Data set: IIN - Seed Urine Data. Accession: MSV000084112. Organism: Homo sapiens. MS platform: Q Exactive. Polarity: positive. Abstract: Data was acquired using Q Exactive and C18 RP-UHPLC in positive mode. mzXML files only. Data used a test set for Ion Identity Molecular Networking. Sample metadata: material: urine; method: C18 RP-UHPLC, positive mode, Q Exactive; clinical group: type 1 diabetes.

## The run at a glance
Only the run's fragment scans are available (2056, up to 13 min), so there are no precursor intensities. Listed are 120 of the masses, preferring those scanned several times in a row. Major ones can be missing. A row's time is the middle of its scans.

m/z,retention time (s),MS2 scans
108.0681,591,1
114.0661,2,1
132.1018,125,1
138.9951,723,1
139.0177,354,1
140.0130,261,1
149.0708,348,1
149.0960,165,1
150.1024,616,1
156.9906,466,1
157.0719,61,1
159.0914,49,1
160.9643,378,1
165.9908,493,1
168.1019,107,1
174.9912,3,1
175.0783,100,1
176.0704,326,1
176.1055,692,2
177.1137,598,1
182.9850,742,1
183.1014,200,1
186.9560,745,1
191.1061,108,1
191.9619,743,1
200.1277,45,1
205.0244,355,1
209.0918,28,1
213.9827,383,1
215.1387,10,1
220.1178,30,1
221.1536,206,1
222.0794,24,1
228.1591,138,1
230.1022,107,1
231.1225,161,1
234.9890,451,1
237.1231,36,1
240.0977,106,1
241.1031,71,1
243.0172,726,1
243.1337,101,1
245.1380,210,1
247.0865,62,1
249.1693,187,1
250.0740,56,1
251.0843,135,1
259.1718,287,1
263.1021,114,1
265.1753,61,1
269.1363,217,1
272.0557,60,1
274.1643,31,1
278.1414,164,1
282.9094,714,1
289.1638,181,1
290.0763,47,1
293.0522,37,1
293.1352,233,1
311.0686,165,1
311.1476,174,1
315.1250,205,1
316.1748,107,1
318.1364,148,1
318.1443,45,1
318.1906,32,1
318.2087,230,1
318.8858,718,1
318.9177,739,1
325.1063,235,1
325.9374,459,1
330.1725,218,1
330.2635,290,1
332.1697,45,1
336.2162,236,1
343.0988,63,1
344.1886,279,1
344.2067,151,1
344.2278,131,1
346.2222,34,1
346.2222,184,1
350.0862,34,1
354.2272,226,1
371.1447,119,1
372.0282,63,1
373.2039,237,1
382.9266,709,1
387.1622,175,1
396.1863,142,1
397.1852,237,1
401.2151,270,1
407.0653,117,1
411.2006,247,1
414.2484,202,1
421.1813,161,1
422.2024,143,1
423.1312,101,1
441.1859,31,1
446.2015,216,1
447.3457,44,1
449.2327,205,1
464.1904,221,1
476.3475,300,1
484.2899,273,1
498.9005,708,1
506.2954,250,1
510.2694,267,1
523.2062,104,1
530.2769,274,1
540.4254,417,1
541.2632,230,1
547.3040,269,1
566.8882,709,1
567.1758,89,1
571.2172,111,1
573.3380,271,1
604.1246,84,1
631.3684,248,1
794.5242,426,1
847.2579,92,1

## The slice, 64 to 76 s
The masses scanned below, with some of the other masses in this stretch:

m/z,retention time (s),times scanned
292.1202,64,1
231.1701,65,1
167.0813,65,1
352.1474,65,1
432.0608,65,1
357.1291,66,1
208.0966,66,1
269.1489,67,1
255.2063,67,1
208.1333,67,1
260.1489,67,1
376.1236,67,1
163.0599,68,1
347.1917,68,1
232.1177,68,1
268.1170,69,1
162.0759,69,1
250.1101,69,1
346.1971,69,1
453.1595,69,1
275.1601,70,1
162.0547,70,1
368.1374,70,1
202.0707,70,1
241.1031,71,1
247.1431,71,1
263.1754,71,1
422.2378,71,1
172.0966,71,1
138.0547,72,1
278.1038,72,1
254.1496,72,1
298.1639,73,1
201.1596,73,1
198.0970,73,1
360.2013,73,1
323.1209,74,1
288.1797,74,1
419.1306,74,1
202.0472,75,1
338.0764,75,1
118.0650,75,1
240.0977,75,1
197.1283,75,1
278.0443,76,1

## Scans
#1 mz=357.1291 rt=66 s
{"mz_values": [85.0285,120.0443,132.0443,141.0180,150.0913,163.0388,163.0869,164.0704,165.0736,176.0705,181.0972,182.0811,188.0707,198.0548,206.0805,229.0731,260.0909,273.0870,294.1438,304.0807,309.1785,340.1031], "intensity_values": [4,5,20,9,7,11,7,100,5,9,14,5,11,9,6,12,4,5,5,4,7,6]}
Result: Likely formula C15H17NO8 ([M+NH4]+, ion C15H21N2O8+). Confidence 0.96.
Structure candidates for C15H17NO8 [M+NH4]+, most likely first: 6-Hydroxy-5-methoxyindole glucuronide, COc1cc2cc[nH]c2cc1OC1OC(C(=O)O)C(O)C(O)C1O 10%; 5-Hydroxy-6-methoxyindole glucuronide, COc1cc2[nH]ccc2cc1OC1OC(C(=O)O)C(O)C(O)C1O 4%; not listed 86%

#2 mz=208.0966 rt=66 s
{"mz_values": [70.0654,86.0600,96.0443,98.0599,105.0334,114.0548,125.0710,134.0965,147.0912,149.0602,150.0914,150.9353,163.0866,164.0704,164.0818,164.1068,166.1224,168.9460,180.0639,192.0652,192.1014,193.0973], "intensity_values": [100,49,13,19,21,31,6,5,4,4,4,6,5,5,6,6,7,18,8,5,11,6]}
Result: Fragment formulas: 86.0600 C4H8NO+, 70.0654 C4H8N+. Best ion formula, uncertain: C11H14NO3+. Confidence 0.78.

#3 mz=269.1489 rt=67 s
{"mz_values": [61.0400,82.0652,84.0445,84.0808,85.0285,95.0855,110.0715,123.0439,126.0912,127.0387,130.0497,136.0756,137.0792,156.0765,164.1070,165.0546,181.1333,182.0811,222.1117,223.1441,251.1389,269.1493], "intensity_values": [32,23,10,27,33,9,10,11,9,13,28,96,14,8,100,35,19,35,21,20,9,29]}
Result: Assigned product ions: 182.0811 C9H12NO3+, 165.0546 C9H9O3+, 164.1070 C10H14NO+, 136.0756 C8H10NO+. Best ion formula, uncertain: C13H21N2O4+. Confidence 0.51.

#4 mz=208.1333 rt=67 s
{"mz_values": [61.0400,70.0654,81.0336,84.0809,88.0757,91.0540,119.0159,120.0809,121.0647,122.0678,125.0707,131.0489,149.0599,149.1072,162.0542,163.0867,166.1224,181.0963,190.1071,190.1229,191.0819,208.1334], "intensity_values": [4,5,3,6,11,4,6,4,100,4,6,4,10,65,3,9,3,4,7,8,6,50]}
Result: The ion is C12H18NO2+. Confidence 0.99.

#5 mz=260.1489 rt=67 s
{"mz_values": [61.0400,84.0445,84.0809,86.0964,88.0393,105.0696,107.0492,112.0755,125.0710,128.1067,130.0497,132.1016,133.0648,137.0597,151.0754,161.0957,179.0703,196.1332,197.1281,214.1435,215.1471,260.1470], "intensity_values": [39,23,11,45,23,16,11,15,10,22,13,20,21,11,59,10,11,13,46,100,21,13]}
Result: Assigned product ions: 214.1435 C11H20NO3+, 151.0754 C9H11O2+, 88.0393 C3H6NO2+, 86.0964 C5H12N+. Likely formula C12H21NO5 ([M+H]+, ion C12H22NO5+). Confidence 0.92.

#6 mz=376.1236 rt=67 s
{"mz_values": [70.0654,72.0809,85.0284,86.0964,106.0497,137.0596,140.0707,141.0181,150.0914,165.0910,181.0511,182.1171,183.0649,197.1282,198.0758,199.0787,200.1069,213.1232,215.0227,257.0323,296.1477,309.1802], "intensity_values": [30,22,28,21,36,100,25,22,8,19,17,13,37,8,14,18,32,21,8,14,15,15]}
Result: Best ion formula, uncertain: C15H22NO10+. Confidence 0.77.

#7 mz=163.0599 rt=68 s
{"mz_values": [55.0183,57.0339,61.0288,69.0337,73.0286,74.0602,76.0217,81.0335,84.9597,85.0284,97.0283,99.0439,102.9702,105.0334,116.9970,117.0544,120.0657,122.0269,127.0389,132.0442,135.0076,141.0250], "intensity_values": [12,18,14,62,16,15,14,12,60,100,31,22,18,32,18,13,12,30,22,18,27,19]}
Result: The ion is C6H11O5+. Confidence 0.98.

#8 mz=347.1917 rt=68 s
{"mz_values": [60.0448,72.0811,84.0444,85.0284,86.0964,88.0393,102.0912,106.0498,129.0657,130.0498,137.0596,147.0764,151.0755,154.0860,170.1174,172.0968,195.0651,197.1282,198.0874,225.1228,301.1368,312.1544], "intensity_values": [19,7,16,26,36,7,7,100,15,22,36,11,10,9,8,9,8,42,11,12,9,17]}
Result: Fragments: 197.1282 C10H17N2O2+, 137.0596 C8H9O2+, 130.0498 C5H8NO3+, 106.0498 C3H8NO3+, 86.0964 C5H12N+, 85.0284 C4H5O2+. Likely formula C14H23N3O6 ([M+NH4]+, ion C14H27N4O6+). Confidence 0.94.
Structure candidates, most likely first: Gln-Ile-Ser, CCC(C)C(NC(=O)C(N)CCC(N)=O)C(=O)NC(CO)C(=O)O as [M+H]+ 5%; Gln-Leu-Ser, CC(C)CC(NC(=O)C(N)CCC(N)=O)C(=O)NC(CO)C(=O)O as [M+H]+ 5%; CC(C)CC(NC(=O)C1CCC(=O)N1)C(=O)NC(CO)C(=O)O as [M+NH4]+ (in silico) 4%; not listed 86%

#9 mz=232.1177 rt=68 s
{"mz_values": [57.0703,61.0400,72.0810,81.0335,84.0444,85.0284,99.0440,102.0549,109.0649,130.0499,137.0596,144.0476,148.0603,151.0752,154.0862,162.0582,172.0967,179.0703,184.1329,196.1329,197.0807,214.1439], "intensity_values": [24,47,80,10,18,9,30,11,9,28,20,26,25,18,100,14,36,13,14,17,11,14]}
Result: The ion is C10H18NO5+. Confidence 0.99.

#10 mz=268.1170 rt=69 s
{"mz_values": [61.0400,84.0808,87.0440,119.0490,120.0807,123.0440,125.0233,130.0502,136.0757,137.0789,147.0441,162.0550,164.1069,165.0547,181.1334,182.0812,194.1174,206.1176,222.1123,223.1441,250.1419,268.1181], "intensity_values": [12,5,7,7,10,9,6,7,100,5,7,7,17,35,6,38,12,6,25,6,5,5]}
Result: Tentatively O=C(CCCO)NC(Cc1ccc(O)cc1)C(=O)O or a related isomer (C13H17NO5, [M+H]+). Confidence 0.51. Likely class: Carboxylic acids and derivatives.

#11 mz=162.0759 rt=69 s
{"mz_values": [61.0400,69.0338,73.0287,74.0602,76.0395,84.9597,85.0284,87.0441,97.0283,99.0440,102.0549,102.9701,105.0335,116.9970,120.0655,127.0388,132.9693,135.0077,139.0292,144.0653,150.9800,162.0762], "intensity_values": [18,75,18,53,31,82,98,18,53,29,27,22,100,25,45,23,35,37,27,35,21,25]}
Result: Assigned ions: 85.0284 C4H5O2+, 69.0338 C4H5O+. The ion is C6H12NO4+. Confidence 0.97.

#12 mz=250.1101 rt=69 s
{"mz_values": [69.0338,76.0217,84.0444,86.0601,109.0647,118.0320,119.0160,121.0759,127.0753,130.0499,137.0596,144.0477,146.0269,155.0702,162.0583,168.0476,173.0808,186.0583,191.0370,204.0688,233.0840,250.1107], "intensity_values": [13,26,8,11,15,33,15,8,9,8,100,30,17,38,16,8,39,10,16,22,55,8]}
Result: Best ion formula, uncertain: C10H20NO4S+. Confidence 0.81.

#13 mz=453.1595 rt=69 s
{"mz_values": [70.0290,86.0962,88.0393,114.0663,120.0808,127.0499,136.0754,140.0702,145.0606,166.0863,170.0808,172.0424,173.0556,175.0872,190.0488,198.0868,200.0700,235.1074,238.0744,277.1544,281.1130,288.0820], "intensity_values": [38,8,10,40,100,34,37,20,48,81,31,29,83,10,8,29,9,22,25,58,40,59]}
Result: Likely formula C19H24N4O9 ([M+H]+, ion C19H25N4O9+). Confidence 0.97.
Structure candidates for C19H24N4O9 [M+H]+, most likely first: NCC(=O)NC(CC(=O)O)C(=O)NC(CC(=O)O)C(=O)NC(Cc1ccccc1)C(=O)O (in silico) 7%; NC(CC(=O)O)C(=O)NCC(=O)NC(CC(=O)O)C(=O)NC(Cc1ccccc1)C(=O)O (in silico) 4%; not listed 89%

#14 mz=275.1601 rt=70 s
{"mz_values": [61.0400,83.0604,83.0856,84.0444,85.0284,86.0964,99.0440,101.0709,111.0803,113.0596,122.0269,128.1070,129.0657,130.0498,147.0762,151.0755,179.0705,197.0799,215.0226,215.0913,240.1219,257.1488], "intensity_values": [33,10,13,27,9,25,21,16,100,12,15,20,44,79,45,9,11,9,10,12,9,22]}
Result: Likely formula C12H22N2O5 ([M+H]+, ion C12H23N2O5+). Confidence 0.98. Likely class: Carboxylic acids and derivatives.
Structure candidates for C12H22N2O5 [M+H]+, most likely first: N(2)-(3-hydroxy-3-methylhexanoyl)-glutamine, CCCC(C)(O)CC(=O)NC(CCC(N)=O)C(=O)O 6%; 5-amino-2-(3-hydroxyheptanoylamino)-5-oxopentanoic acid, CCCCC(O)CC(=O)NC(CCC(N)=O)C(=O)O (in silico) 4%; not listed 90%

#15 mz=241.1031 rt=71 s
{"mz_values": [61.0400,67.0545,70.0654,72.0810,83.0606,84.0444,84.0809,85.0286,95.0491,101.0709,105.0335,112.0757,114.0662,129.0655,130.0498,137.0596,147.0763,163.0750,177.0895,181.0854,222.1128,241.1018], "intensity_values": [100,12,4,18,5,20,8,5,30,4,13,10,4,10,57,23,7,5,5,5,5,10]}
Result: The ion is C7H17N2O7+. This ion alone may not settle the call. Confidence 0.91.

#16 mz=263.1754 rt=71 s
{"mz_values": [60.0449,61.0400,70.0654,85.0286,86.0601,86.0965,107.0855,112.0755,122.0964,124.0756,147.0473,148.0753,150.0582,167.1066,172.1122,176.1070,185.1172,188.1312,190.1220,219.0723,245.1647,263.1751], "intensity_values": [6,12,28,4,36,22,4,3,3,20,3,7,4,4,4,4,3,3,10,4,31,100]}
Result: Fragment formulas: 245.1647 C15H21N2O+, 190.1220 C12H16NO+, 124.0756 C7H10NO+, 86.0965 C5H12N+, 86.0601 C4H8NO+, 70.0654 C4H8N+. Best ion formula, uncertain: C15H23N2O2+. Confidence 0.84.

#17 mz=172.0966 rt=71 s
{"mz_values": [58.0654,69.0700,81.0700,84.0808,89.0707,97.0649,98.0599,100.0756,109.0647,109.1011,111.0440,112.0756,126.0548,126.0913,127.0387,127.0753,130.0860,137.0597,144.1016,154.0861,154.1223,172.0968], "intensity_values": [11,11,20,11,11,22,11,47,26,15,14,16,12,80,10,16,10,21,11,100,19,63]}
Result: Assigned ions: 154.0861 C8H12NO2+, 126.0913 C7H12NO+, 100.0756 C5H10NO+. The ion is C8H14NO3+. Confidence 0.99.

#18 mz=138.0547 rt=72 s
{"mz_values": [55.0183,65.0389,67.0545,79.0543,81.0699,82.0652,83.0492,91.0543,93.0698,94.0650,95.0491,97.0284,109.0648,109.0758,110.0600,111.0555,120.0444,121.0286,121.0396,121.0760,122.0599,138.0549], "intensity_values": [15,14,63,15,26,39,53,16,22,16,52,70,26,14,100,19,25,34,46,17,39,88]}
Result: Fragment formulas: 110.0600 C6H8NO+, 97.0284 C5H5O2+, 95.0491 C6H7O+, 83.0492 C5H7O+, 82.0652 C5H8N+, 67.0545 C5H7+. The ion is C7H8NO2+. Confidence 0.98.

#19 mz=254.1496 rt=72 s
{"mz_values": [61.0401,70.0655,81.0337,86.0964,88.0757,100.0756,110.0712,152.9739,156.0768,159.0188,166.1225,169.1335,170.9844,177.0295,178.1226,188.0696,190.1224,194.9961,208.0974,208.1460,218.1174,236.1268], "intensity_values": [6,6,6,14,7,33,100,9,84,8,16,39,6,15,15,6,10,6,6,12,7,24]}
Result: Fragments: 208.0974 C11H14NO3+, 169.1335 C9H17N2O+, 156.0768 C6H10N3O2+, 110.0712 C5H8N3+, 100.0756 C5H10NO+, 86.0964 C5H12N+. [M+H]+ of C12H19N3O3; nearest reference CCCCCC(=O)NC(Cc1c[nH]cn1)C(=O)O, or a close isomer.

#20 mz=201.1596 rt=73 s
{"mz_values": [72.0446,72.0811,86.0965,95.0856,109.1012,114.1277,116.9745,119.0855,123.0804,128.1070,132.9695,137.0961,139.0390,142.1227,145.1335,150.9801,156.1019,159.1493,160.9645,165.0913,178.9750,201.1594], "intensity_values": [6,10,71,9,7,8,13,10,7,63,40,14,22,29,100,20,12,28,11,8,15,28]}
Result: Fragment formulas: 145.1335 C7H17N2O+, 128.1070 C7H14NO+, 86.0965 C5H12N+. Likely formula C10H20N2O2 ([M+H]+, ion C10H21N2O2+). Confidence 0.93. Likely class: Carboxylic acids and derivatives.

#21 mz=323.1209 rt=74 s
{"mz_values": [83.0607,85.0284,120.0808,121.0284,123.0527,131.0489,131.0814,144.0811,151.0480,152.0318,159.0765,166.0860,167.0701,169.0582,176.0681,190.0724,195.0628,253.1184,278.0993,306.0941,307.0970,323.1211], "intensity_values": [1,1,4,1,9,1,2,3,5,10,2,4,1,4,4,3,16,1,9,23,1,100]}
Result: Fragment formulas: 306.0941 C13H17NNaO6+, 195.0628 C8H12NaO4+, 152.0318 C5H7NNaO3+. Likely formula C13H20N2O6 ([M+Na]+, ion C13H20N2NaO6+). Confidence 0.95. Likely class: Carboxylic acids and derivatives.

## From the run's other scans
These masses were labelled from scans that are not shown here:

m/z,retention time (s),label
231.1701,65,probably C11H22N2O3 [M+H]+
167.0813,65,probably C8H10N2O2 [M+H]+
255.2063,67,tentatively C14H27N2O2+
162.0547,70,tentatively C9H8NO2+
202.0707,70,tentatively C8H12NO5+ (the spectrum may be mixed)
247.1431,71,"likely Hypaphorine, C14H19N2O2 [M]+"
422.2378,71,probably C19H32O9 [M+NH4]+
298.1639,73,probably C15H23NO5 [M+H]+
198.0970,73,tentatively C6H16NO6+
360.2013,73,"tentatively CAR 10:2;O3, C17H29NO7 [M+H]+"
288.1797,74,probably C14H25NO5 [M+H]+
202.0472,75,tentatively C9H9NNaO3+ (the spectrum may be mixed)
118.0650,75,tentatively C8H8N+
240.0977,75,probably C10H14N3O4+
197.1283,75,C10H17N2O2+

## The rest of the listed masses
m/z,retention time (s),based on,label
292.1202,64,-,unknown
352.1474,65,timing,probably [M+Na]+ of the molecule that gives 347.1917 (C14H23N3O6)
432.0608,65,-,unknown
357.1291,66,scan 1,probably C15H17NO8 [M+NH4]+
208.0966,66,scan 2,tentatively C11H14NO3+
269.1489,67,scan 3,tentatively C13H21N2O4+
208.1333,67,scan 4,C12H18NO2+
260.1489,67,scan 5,probably C12H21NO5 [M+H]+
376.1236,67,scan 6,tentatively C15H22NO10+
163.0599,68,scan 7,C6H11O5+
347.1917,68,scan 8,probably C14H23N3O6 [M+NH4]+
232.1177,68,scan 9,C10H18NO5+
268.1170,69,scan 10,"tentatively O=C(CCCO)NC(Cc1ccc(O)cc1)C(=O)O or an isomer, C13H17NO5 [M+H]+"
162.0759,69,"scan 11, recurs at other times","C6H12NO4+ (perhaps background, or a peak's tail)"
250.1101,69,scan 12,tentatively C10H20NO4S+
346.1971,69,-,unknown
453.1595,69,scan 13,probably C19H24N4O9 [M+H]+
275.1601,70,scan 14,probably C12H22N2O5 [M+H]+
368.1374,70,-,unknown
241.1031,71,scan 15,probably C7H17N2O7+
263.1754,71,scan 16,tentatively C15H23N2O2+
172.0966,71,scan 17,C8H14NO3+
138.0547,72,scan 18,C7H8NO2+
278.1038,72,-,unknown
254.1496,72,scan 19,"tentatively CCCCCC(=O)NC(Cc1c[nH]cn1)C(=O)O or an isomer, C12H19N3O3 [M+H]+"
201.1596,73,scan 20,probably C10H20N2O2 [M+H]+
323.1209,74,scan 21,probably C13H20N2O6 [M+Na]+
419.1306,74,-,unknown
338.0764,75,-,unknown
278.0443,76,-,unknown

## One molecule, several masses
- At 68 s, 2 masses probably come from one molecule, C14H23N3O6: 347.1917 [M+NH4]+ and 352.1474 [M+Na]+.